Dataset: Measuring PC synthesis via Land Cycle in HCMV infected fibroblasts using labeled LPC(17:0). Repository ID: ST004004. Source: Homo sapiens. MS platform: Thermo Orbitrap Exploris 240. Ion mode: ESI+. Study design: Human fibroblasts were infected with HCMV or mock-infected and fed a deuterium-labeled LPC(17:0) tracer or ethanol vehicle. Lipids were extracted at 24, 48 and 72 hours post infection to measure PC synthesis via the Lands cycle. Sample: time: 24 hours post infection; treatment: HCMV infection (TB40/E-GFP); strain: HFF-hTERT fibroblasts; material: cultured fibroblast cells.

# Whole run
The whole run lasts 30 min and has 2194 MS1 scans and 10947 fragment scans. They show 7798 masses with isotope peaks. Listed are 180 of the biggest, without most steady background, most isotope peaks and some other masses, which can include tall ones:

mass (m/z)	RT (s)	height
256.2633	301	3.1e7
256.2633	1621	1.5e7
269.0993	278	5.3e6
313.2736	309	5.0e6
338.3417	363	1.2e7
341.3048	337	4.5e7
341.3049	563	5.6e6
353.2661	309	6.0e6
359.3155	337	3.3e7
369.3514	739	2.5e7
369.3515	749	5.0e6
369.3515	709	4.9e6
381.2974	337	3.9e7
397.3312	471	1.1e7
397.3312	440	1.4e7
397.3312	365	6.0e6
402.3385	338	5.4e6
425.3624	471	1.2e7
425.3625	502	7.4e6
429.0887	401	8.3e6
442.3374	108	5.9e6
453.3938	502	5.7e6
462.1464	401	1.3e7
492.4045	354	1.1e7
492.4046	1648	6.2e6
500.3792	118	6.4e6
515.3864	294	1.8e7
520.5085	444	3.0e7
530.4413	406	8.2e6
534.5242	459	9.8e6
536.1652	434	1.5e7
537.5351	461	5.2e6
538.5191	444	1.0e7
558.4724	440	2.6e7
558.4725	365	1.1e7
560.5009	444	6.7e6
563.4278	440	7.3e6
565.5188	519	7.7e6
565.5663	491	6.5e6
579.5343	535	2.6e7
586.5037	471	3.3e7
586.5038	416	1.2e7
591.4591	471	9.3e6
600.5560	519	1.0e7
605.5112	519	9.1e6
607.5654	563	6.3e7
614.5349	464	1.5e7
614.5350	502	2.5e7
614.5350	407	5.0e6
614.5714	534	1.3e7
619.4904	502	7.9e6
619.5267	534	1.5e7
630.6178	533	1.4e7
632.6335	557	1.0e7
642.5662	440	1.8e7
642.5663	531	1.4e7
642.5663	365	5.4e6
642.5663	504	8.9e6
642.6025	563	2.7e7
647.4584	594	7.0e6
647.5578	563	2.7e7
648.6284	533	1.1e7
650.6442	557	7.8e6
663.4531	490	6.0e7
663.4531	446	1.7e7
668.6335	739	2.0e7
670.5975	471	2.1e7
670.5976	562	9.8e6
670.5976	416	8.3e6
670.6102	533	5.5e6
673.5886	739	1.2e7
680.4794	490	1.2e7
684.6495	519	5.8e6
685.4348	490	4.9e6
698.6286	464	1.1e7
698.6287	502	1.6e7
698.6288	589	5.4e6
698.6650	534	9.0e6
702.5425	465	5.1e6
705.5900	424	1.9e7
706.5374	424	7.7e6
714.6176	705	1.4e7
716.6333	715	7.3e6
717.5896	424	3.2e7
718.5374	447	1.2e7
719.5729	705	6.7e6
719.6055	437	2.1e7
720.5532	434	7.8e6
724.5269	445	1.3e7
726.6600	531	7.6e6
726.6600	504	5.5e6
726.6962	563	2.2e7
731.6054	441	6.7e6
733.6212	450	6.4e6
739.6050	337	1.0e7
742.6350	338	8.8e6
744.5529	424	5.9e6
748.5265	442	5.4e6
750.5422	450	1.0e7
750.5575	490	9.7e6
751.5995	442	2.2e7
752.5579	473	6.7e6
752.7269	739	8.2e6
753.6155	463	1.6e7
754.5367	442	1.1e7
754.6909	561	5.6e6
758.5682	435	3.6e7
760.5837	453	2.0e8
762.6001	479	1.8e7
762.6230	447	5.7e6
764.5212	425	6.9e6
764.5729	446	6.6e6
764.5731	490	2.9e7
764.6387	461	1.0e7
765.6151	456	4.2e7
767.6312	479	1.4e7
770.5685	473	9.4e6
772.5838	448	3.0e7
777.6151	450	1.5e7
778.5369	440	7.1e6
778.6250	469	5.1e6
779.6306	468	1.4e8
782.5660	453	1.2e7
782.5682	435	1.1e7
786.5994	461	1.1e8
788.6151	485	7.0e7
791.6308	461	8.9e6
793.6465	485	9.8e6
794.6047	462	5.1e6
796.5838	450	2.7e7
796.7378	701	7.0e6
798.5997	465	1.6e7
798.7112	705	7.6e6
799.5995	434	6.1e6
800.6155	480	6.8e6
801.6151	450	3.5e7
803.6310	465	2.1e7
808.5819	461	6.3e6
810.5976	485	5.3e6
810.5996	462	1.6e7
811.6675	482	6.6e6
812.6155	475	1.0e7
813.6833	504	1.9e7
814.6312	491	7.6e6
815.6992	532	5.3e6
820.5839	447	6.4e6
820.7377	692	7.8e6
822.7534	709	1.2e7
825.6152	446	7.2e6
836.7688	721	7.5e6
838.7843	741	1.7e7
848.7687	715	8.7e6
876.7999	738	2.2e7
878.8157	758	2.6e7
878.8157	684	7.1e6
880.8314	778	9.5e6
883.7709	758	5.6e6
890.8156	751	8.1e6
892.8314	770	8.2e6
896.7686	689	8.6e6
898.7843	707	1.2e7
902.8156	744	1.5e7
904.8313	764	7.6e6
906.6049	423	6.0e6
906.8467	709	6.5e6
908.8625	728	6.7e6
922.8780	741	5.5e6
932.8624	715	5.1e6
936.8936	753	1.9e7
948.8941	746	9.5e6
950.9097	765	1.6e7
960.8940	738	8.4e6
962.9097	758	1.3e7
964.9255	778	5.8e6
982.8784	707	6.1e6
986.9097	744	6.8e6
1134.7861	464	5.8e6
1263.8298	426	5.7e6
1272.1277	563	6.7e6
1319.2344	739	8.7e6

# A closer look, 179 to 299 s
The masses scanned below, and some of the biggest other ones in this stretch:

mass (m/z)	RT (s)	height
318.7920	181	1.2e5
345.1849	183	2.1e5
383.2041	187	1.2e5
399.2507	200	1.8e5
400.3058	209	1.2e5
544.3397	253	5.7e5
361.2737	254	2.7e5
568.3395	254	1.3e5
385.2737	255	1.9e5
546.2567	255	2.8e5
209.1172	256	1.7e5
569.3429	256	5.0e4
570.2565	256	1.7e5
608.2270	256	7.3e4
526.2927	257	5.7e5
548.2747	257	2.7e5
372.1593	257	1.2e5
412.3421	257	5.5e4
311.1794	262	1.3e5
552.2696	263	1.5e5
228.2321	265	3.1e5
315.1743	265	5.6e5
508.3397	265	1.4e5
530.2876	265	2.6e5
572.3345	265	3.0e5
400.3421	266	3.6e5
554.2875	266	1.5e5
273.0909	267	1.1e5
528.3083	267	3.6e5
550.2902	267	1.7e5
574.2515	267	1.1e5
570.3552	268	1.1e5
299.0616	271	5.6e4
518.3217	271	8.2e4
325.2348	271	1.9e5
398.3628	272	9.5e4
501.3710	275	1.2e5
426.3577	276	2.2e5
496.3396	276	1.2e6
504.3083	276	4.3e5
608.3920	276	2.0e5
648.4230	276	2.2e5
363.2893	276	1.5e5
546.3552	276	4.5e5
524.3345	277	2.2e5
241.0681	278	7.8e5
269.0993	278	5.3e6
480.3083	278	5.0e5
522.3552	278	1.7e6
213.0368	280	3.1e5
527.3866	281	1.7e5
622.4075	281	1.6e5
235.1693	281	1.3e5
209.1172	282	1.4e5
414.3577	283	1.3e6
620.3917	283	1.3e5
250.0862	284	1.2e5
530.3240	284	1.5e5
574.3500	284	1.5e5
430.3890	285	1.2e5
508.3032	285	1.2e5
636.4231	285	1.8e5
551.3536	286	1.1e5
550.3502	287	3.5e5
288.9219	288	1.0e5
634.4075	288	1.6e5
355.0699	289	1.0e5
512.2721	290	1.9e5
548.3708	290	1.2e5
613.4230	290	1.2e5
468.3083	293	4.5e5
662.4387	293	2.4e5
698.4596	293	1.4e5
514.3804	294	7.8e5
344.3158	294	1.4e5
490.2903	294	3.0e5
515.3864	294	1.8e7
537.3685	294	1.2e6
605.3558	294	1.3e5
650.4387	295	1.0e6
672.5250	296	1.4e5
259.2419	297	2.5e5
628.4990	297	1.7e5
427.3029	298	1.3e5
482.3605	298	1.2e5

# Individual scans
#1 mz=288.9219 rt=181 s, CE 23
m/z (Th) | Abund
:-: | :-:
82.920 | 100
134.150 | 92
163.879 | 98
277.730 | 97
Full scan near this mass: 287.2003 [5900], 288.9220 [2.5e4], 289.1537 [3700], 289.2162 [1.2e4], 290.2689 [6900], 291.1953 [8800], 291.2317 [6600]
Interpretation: Likely inorganic or metal-containing ion. (p = 0.65)

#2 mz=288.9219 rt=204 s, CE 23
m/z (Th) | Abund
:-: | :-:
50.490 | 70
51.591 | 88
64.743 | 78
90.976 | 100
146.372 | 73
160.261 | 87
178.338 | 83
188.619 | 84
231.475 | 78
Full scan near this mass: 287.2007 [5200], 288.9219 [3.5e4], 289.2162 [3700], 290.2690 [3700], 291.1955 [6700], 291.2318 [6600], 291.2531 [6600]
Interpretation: Likely inorganic or metal-containing ion. A better scan would help confirm this. (p = 0.78)

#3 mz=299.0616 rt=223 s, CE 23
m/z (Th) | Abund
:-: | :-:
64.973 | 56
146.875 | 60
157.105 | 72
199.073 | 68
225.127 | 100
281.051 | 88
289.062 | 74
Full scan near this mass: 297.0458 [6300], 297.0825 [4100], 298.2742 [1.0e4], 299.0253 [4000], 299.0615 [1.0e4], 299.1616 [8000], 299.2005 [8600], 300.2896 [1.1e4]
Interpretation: Tentative composition C9H15O11+. Possibly formed in the source. The spectrum may be mixed.

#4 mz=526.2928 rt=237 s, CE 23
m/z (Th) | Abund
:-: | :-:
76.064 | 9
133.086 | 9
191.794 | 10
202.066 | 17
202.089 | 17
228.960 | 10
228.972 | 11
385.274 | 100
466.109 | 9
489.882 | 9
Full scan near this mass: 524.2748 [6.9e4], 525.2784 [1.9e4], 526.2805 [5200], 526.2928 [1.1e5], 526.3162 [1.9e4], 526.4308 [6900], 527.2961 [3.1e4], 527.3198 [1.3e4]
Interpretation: [M+H]+ of LPE 22:6, C27H44NO7P (rule-based lipid annotation).
Peaks:
385.274: C25H37O3+
202.066: C15H8N+

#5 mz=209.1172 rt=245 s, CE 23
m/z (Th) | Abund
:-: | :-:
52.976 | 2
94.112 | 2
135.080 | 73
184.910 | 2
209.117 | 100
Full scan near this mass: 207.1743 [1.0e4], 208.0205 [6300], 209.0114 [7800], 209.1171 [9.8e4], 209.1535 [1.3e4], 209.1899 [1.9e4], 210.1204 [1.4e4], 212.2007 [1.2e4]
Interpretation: Ion formula C12H17O3+; adduct and structure open. (p = 0.98).
Peaks:
209.117: C12H17O3+ (precursor)
135.080: C9H11O+ (C3H6O2 lost)

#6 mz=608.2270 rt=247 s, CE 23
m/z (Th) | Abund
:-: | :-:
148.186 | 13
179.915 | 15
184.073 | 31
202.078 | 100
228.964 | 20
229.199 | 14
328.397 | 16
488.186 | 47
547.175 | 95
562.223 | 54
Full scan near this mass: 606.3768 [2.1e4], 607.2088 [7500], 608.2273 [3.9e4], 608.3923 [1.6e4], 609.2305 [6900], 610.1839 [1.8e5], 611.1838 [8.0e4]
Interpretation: Mass differences fit CH2O2 to 562.223. Formula candidates: C28H38N3O10S+ 0.29.

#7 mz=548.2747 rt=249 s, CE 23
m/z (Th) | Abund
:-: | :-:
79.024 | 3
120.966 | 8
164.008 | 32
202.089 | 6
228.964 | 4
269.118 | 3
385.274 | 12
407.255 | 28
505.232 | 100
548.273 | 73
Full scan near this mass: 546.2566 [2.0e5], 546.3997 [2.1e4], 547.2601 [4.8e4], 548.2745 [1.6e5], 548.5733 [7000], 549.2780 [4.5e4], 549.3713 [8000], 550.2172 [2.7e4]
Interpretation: Elutes with scan 4, and together they fit one molecule, C27H44NO7P, as [M+H]+ there and [M+Na]+ here. Tentatively the lipid LPE 22:6 (C27H44NO7P, [M+Na]+). (p = 0.66).
Peaks:
548.273: C27H44NNaO7P+ (precursor)
505.232: C25H39NaO7P+ (C2H5N lost)
407.255: C25H36NaO3+
385.274: C25H37O3+
164.008: C2H8NNaO4P+

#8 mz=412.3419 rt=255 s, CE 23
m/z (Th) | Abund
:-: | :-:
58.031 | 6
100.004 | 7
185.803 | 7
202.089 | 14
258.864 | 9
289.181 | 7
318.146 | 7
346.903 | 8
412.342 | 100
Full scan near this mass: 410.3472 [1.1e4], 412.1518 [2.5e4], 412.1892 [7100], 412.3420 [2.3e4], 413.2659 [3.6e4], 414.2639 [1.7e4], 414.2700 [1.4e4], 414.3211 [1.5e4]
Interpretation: Ion formula C24H46NO4+; adduct and structure open. A better scan would help confirm this. The spectrum may be mixed.

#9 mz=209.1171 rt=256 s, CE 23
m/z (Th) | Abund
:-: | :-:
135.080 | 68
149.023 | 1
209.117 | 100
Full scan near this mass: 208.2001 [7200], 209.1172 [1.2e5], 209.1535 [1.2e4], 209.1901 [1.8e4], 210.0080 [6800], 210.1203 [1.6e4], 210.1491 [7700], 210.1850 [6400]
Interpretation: Ion formula C12H17O3+; adduct and structure open. (p = 0.98).
Peaks:
209.117: C12H17O3+ (precursor)
135.080: C9H11O+ (C3H6O2 lost)

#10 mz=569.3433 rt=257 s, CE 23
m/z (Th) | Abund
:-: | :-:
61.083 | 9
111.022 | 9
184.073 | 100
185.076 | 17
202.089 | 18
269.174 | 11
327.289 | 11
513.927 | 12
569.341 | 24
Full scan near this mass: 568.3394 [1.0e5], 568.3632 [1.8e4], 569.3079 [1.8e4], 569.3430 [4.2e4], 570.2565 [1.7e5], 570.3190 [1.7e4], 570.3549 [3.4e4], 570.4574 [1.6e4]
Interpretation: Probably LPC 22:6, C30H50NO7P, as [M+H]+. What was isolated is the M+1 isotope of that ion. (p = 0.74)

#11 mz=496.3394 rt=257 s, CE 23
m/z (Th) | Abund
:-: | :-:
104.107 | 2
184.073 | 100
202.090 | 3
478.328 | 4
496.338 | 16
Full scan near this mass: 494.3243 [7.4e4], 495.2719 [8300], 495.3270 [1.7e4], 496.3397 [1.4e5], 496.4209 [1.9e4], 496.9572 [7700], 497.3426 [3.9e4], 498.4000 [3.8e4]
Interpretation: LPC 16:0, C24H50NO7P, [M+H]+; lysophosphatidylcholine by its class-specific fragments. Branching and the place of the chain on the backbone are not determined.
Peaks:
496.338: C24H51NO7P+ (precursor)
478.328: C24H49NO6P+ (H2O lost)
184.073: C5H15NO4P+

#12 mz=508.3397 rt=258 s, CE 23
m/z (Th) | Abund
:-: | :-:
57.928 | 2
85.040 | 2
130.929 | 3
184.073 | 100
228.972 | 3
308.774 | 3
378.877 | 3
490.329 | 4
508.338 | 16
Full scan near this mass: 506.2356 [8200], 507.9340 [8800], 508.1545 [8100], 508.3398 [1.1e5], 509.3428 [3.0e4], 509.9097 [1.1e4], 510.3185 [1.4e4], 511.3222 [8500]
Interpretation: Probably LPC 17:1, C25H50NO7P, as [M+H]+. (p = 0.82).
Peaks:
508.338: C25H51NO7P+ (precursor)
490.329: C25H49NO6P+ (H2O lost)
184.073: C5H15NO4P+

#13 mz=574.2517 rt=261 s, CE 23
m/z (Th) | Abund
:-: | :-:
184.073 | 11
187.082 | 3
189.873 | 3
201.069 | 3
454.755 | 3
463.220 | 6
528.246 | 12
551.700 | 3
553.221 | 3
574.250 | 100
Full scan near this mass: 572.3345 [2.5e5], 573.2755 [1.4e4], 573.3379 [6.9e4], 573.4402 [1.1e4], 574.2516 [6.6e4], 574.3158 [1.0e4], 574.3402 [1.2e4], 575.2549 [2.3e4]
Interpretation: Mass differences fit CH2O2 to 528.246. Formula candidates: C30H37N3NaO7+ 0.36.

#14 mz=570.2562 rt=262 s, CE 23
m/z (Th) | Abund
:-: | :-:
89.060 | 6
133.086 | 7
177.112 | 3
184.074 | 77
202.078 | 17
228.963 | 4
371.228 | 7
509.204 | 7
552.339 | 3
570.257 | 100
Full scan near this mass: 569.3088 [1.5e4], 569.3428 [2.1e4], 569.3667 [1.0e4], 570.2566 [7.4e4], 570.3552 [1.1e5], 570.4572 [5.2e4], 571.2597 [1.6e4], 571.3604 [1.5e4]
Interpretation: This mass peaks at the same time as that of scan 4, and together they fit one molecule, C27H44NO7P, as [M+H]+ there and [M+2Na-H]+ here. From this scan alone: Unassigned. The spectrum may be mixed.

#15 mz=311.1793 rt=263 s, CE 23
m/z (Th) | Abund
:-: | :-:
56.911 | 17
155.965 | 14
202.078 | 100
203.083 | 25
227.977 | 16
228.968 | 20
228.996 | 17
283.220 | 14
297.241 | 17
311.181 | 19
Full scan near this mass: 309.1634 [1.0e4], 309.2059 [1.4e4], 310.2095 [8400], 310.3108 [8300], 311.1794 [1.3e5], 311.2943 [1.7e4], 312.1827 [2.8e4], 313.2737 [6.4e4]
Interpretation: Formula candidates: C24H23+ 0.11.

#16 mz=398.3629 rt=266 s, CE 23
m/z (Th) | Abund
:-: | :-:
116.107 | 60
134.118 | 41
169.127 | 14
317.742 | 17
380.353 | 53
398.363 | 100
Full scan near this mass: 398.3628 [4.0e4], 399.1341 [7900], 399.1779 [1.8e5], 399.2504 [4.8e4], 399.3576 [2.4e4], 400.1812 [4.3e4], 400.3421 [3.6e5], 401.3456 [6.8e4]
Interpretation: Ion formula C24H48NO3+; adduct and structure open. (p = 0.99).
Peaks:
398.363: C24H48NO3+ (precursor)
380.353: C24H46NO2+ (H2O lost)
134.118: C6H16NO2+
116.107: C6H14NO+

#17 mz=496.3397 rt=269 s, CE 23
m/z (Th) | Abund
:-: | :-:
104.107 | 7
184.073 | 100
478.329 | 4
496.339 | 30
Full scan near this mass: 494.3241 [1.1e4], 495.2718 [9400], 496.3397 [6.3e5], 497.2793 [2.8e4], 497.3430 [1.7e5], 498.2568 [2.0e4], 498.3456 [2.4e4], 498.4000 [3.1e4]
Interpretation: Ion formula C24H51NO7P+; adduct and structure open. (p = 0.99). Class: Glycerophospholipids.
Peaks:
496.339: C24H51NO7P+ (precursor)
478.329: C24H49NO6P+ (H2O lost)
184.073: C5H15NO4P+
104.107: C5H14NO+

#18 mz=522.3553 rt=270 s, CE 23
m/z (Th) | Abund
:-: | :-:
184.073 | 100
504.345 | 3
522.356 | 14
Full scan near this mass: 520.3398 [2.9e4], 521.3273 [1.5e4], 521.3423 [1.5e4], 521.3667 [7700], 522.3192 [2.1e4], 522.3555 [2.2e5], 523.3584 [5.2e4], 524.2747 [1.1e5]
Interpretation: Ion formula C26H53NO7P+; adduct and structure open. (p = 0.99). Class: Glycerophospholipids.
Peaks:
522.356: C26H53NO7P+ (precursor)
184.073: C5H15NO4P+

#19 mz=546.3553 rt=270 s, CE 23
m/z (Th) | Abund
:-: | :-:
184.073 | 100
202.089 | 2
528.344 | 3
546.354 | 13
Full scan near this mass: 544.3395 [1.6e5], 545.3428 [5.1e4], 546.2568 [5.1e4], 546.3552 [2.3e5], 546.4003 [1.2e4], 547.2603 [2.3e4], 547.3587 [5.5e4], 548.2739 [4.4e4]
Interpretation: Ion C28H53NO7P+, likely [M+H]+ of C28H52NO7P; structure open. (p = 0.81).
Peaks:
546.354: C28H53NO7P+ (precursor)
184.073: C5H15NO4P+

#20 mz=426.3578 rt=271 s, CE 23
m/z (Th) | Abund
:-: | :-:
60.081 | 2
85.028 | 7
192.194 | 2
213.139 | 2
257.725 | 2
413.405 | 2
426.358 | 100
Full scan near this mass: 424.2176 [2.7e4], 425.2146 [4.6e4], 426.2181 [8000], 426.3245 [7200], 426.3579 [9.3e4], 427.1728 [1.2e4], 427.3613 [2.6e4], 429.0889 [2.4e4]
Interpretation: Tentative composition C25H48NO4+. (p = 0.68). Class: Fatty Acyls.
Peaks:
426.358: C25H48NO4+ (precursor)
85.028: C4H5O2+
60.081: C3H10N+

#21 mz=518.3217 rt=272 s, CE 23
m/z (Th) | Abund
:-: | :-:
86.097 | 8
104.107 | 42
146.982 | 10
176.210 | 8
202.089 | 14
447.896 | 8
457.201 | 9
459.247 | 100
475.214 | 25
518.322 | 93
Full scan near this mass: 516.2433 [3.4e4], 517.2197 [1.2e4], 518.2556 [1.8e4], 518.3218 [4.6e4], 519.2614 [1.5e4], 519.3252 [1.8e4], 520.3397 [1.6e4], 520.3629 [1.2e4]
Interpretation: This mass peaks at the same time as that of scan 11, and the two masses fit one molecule, C24H50NO7P, as [M+H]+ there and [M+Na]+ here. Tentatively the lipid LPC 16:0 (C24H50NO7P, [M+Na]+). (p = 0.70).
Peaks:
518.322: C24H50NNaO7P+ (precursor)
459.247: C21H41NaO7P+ (C3H9N lost)
146.982: C2H5NaO4P+
104.107: C5H14NO+
86.097: C5H12N+

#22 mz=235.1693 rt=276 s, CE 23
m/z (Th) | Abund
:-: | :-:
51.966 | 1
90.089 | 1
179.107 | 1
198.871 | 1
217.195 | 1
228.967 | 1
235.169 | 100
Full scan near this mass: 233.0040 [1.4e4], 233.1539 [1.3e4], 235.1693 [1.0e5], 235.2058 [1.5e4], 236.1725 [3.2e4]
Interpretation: Ion formula C15H23O2+; adduct and structure open. A better scan would help confirm this.

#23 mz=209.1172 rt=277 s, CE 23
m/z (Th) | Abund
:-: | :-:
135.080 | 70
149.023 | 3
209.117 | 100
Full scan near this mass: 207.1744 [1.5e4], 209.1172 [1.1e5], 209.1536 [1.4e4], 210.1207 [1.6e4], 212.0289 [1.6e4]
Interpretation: Ion formula C12H17O3+; adduct and structure open. (p = 0.98).
Peaks:
209.117: C12H17O3+ (precursor)
135.080: C9H11O+ (C3H6O2 lost)

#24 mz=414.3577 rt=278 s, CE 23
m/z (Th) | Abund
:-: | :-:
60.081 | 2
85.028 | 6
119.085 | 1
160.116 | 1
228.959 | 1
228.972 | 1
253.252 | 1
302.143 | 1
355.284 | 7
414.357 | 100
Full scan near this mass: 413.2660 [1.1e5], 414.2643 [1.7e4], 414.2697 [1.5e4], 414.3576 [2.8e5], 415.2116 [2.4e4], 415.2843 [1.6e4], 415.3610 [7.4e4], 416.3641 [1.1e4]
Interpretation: acylcarnitine; CAR 17:0; C24H47NO4; [M+H]+.
Peaks:
414.357: C24H48NO4+ (precursor)
355.284: C21H39O4+ (C3H9N lost)
253.252: C17H33O+
119.085: C9H11+
85.028: C4H5O2+
60.081: C3H10N+

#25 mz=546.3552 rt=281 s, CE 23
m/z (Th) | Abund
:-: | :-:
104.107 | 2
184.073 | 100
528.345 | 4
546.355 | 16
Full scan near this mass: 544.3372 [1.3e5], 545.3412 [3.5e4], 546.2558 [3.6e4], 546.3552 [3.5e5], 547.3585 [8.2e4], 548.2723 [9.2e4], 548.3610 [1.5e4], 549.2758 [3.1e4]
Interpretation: [M+H]+ of LPC 20:3, C28H52NO7P (rule-based lipid annotation).
Peaks:
546.355: C28H53NO7P+ (precursor)
528.345: C28H51NO6P+ (H2O lost)
184.073: C5H15NO4P+

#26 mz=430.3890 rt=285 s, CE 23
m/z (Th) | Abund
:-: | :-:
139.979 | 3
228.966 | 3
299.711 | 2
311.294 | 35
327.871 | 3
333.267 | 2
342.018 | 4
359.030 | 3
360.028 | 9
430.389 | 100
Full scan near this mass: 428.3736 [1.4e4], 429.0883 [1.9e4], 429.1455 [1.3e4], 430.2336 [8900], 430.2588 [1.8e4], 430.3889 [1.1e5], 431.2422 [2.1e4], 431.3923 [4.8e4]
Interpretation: Tentative composition C25H52NO4+. (p = 0.68).
Structure candidates for C25H52NO4 [M]+, most likely first:
bis(2-hydroxyethyl)-methyl-(2-octadecanoyloxyethyl)azanium, CCCCCCCCCCCCCCCCCC(=O)OCC[N+](C)(CCO)CCO 10%
not listed 90%
Peaks:
430.389: C25H52NO4+ (precursor)
311.294: C20H39O2+

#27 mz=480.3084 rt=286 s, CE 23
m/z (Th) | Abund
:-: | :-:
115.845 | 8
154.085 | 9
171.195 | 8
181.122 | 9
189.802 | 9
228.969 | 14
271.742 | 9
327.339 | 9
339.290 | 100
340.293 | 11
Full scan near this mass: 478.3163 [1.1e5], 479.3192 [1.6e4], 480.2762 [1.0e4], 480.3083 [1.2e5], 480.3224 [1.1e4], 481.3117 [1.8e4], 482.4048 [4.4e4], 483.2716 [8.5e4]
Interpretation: Level 3: LPE 18:1 | C23H46NO7P | [M+H]+.
Peaks:
339.290: C21H39O3+
181.122: C11H17O2+

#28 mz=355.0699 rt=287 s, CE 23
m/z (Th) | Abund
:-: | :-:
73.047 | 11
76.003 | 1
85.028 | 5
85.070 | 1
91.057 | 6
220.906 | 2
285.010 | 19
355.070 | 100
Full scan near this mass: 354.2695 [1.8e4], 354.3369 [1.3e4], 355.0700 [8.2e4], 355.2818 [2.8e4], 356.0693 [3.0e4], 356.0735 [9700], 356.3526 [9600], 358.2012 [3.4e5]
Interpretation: Likely siloxane background ion. (p = 0.95)

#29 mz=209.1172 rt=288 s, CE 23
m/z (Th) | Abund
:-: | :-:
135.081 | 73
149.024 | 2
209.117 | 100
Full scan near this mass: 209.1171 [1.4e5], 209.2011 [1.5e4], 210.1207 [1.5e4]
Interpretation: Ion formula C12H17O3+; adduct and structure open. (p = 0.94).
Peaks:
209.117: C12H17O3+ (precursor)
135.081: C9H11O+ (C3H6O2 lost)

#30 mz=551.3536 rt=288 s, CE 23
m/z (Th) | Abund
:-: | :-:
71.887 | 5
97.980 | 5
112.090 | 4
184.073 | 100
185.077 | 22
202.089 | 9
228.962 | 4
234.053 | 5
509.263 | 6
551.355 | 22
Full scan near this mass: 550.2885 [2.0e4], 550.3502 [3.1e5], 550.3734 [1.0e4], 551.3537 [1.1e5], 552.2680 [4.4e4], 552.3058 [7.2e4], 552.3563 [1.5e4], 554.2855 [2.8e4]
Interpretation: Tentatively the lipid PC 19:1 (C27H52NO8P, [M+H]+). What was isolated is the M+1 isotope of that ion. (p = 0.66)

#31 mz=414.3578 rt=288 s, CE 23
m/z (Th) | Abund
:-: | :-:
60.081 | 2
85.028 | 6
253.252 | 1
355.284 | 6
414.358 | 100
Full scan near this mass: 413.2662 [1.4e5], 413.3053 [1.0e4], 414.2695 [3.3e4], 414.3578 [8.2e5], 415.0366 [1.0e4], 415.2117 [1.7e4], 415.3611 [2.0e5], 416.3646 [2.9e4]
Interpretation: Ion formula C24H48NO4+; adduct and structure open. (p = 1.00).
Peaks:
414.358: C24H48NO4+ (precursor)
355.284: C21H39O4+ (C3H9N lost)
253.252: C17H33O+
85.028: C4H5O2+
60.081: C3H10N+

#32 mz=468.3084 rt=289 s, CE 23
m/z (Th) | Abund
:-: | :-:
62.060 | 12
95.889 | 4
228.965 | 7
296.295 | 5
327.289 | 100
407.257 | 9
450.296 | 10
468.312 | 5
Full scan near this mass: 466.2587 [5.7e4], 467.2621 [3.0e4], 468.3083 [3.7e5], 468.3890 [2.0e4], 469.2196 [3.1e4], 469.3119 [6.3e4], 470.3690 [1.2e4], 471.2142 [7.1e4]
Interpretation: Level 3: LPE 17:0 | C22H46NO7P | [M+H]+.
Peaks:
468.312: C22H47NO7P+ (precursor)
450.296: C22H45NO6P+ (H2O lost)
327.289: C20H39O3+
296.295: C19H38NO+
62.060: C2H8NO+

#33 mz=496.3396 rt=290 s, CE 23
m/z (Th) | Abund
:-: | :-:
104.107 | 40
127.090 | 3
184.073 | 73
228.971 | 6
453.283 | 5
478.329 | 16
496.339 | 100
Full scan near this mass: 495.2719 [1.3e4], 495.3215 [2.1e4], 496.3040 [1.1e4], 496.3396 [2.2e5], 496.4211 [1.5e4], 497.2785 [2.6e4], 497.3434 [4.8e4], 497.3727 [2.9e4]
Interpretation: Level 3: LPC 16:0 | C24H50NO7P | [M+H]+.
Peaks:
496.339: C24H51NO7P+ (precursor)
478.329: C24H49NO6P+ (H2O lost)
184.073: C5H15NO4P+
104.107: C5H14NO+

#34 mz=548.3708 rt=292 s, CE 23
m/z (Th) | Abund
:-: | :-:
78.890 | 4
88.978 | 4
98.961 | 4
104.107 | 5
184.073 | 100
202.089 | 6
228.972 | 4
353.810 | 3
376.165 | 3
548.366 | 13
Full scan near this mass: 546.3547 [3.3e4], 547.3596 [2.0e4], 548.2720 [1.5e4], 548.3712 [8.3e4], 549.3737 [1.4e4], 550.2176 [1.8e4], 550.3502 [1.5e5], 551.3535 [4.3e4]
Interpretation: Lipid: LPC 20:2 (C28H54NO7P, [M+H]+).
Peaks:
548.366: C28H55NO7P+ (precursor)
184.073: C5H15NO4P+
104.107: C5H14NO+

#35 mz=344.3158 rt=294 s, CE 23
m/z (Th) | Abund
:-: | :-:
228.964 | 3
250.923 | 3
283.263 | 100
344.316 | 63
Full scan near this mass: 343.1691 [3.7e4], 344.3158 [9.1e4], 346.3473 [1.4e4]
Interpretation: Ion formula C20H42NO3+; adduct and structure open. (p = 0.99).
Peaks:
344.316: C20H42NO3+ (precursor)
283.263: C18H35O2+ (C2H7NO lost)

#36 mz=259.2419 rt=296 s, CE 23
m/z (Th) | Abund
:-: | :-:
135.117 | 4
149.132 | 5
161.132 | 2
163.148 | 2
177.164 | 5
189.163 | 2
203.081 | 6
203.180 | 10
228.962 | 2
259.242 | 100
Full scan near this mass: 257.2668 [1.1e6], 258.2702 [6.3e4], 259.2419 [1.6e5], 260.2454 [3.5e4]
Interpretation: Ion formula C19H31+; adduct and structure open. (p = 1.00).
Peaks:
259.242: C19H31+ (precursor)
203.180: C15H23+ (C4H8 lost)
189.163: C14H21+ (C5H10 lost)
177.164: C13H21+ (C6H10 lost)
163.148: C12H19+ (C7H12 lost)
161.132: C12H17+ (C7H14 lost)
149.132: C11H17+
135.117: C10H15+

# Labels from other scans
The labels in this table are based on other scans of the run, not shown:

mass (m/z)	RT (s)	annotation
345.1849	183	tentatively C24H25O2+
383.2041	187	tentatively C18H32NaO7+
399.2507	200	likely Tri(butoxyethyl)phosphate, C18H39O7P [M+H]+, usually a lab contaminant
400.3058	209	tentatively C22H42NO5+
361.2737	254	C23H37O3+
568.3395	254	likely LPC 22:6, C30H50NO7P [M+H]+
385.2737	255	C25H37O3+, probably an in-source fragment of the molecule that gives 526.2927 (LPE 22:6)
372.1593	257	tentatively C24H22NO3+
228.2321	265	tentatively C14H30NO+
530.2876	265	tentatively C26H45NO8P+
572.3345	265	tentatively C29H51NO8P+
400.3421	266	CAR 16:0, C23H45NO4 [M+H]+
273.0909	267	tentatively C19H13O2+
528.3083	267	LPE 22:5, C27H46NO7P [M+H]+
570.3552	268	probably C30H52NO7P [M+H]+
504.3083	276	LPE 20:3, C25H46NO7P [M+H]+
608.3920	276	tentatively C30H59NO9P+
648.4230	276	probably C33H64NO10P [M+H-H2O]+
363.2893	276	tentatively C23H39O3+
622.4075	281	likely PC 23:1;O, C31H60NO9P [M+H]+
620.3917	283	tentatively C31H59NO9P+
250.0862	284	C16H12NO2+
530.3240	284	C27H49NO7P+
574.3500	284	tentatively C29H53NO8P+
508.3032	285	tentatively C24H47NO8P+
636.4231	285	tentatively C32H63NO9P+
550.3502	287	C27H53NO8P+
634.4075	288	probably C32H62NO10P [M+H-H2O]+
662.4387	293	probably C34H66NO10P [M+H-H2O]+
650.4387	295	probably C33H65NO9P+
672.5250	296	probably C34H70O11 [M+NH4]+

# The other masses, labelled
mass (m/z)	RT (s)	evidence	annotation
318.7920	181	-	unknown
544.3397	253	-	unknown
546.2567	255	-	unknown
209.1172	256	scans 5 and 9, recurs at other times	C12H17O3+ (perhaps background, or a peak's tail)
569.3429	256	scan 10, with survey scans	probably an isotope peak of 568.3395
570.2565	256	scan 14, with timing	probably [M+2Na-H]+ of the molecule that gives 526.2927 (LPE 22:6)
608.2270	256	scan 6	unknown
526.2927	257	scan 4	LPE 22:6, C27H44NO7P [M+H]+
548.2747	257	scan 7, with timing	probably [M+Na]+ of the molecule that gives 526.2927 (LPE 22:6)
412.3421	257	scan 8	probably C24H46NO4+ (the spectrum may be mixed)
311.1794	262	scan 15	unknown
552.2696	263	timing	probably [M+Na]+ of the molecule that gives 530.2876 (tentatively C26H44NO8P)
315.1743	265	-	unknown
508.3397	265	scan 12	likely LPC 17:1, C25H50NO7P [M+H]+
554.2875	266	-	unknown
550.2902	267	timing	probably [M+Na]+ of the molecule that gives 528.3083 (LPE 22:5)
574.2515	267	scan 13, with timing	probably [M+2Na-H]+ of the molecule that gives 530.2876 (tentatively C26H44NO8P)
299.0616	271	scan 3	tentatively C9H15O11+ (the spectrum may be mixed)
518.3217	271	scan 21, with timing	probably [M+Na]+ of the molecule that gives 496.3396 (LPC 16:0)
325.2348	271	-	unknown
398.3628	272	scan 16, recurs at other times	C24H48NO3+ (perhaps background, or a peak's tail)
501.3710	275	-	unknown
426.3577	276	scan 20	tentatively C25H48NO4+
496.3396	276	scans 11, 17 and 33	LPC 16:0, C24H50NO7P [M+H]+
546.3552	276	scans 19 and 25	LPC 20:3, C28H52NO7P [M+H]+
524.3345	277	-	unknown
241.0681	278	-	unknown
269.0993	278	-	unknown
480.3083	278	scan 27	LPE 18:1, C23H46NO7P [M+H]+
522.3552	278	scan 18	C26H53NO7P+
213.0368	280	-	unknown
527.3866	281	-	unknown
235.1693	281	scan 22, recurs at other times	probably C15H23O2+ (perhaps background, or a peak's tail)
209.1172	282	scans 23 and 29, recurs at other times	C12H17O3+ (perhaps background, or a peak's tail)
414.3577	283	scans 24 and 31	CAR 17:0, C24H47NO4 [M+H]+
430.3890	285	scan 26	tentatively C25H52NO4+
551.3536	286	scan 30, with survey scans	probably an isotope peak of 550.3502
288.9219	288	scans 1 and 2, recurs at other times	probably an inorganic or metal-containing ion (perhaps background, or a peak's tail)
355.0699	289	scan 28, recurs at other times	probably a siloxane background ion (perhaps background, or a peak's tail)
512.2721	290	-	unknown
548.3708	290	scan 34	LPC 20:2, C28H54NO7P [M+H]+
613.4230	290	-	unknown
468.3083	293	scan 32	LPE 17:0, C22H46NO7P [M+H]+
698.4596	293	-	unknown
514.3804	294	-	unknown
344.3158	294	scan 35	C20H42NO3+
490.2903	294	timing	probably [M+Na]+ of the molecule that gives 468.3083 (LPE 17:0)
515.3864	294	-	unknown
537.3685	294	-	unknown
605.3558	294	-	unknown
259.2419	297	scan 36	C19H31+
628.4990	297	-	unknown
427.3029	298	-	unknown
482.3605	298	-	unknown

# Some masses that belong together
- At 257 s, 4 masses probably come from one molecule, LPE 22:6 (C27H44NO7P): 526.2927 [M+H]+, 548.2747 [M+Na]+, 570.2565 [M+2Na-H]+ and 385.2737 fragment.
- At 265 s, 3 masses probably come from one molecule, C26H44NO8P: 530.2876 [M+H]+, 552.2696 [M+Na]+ and 574.2515 [M+2Na-H]+.
- At 267 s, 2 masses probably come from one molecule, LPE 22:5 (C27H46NO7P): 528.3083 [M+H]+ and 550.2902 [M+Na]+.
- At 276 s, 2 masses probably come from one molecule, LPC 16:0 (C24H50NO7P): 496.3396 [M+H]+ and 518.3217 [M+Na]+.
- At 293 s, 2 masses probably come from one molecule, LPE 17:0 (C22H46NO7P): 468.3083 [M+H]+ and 490.2903 [M+Na]+.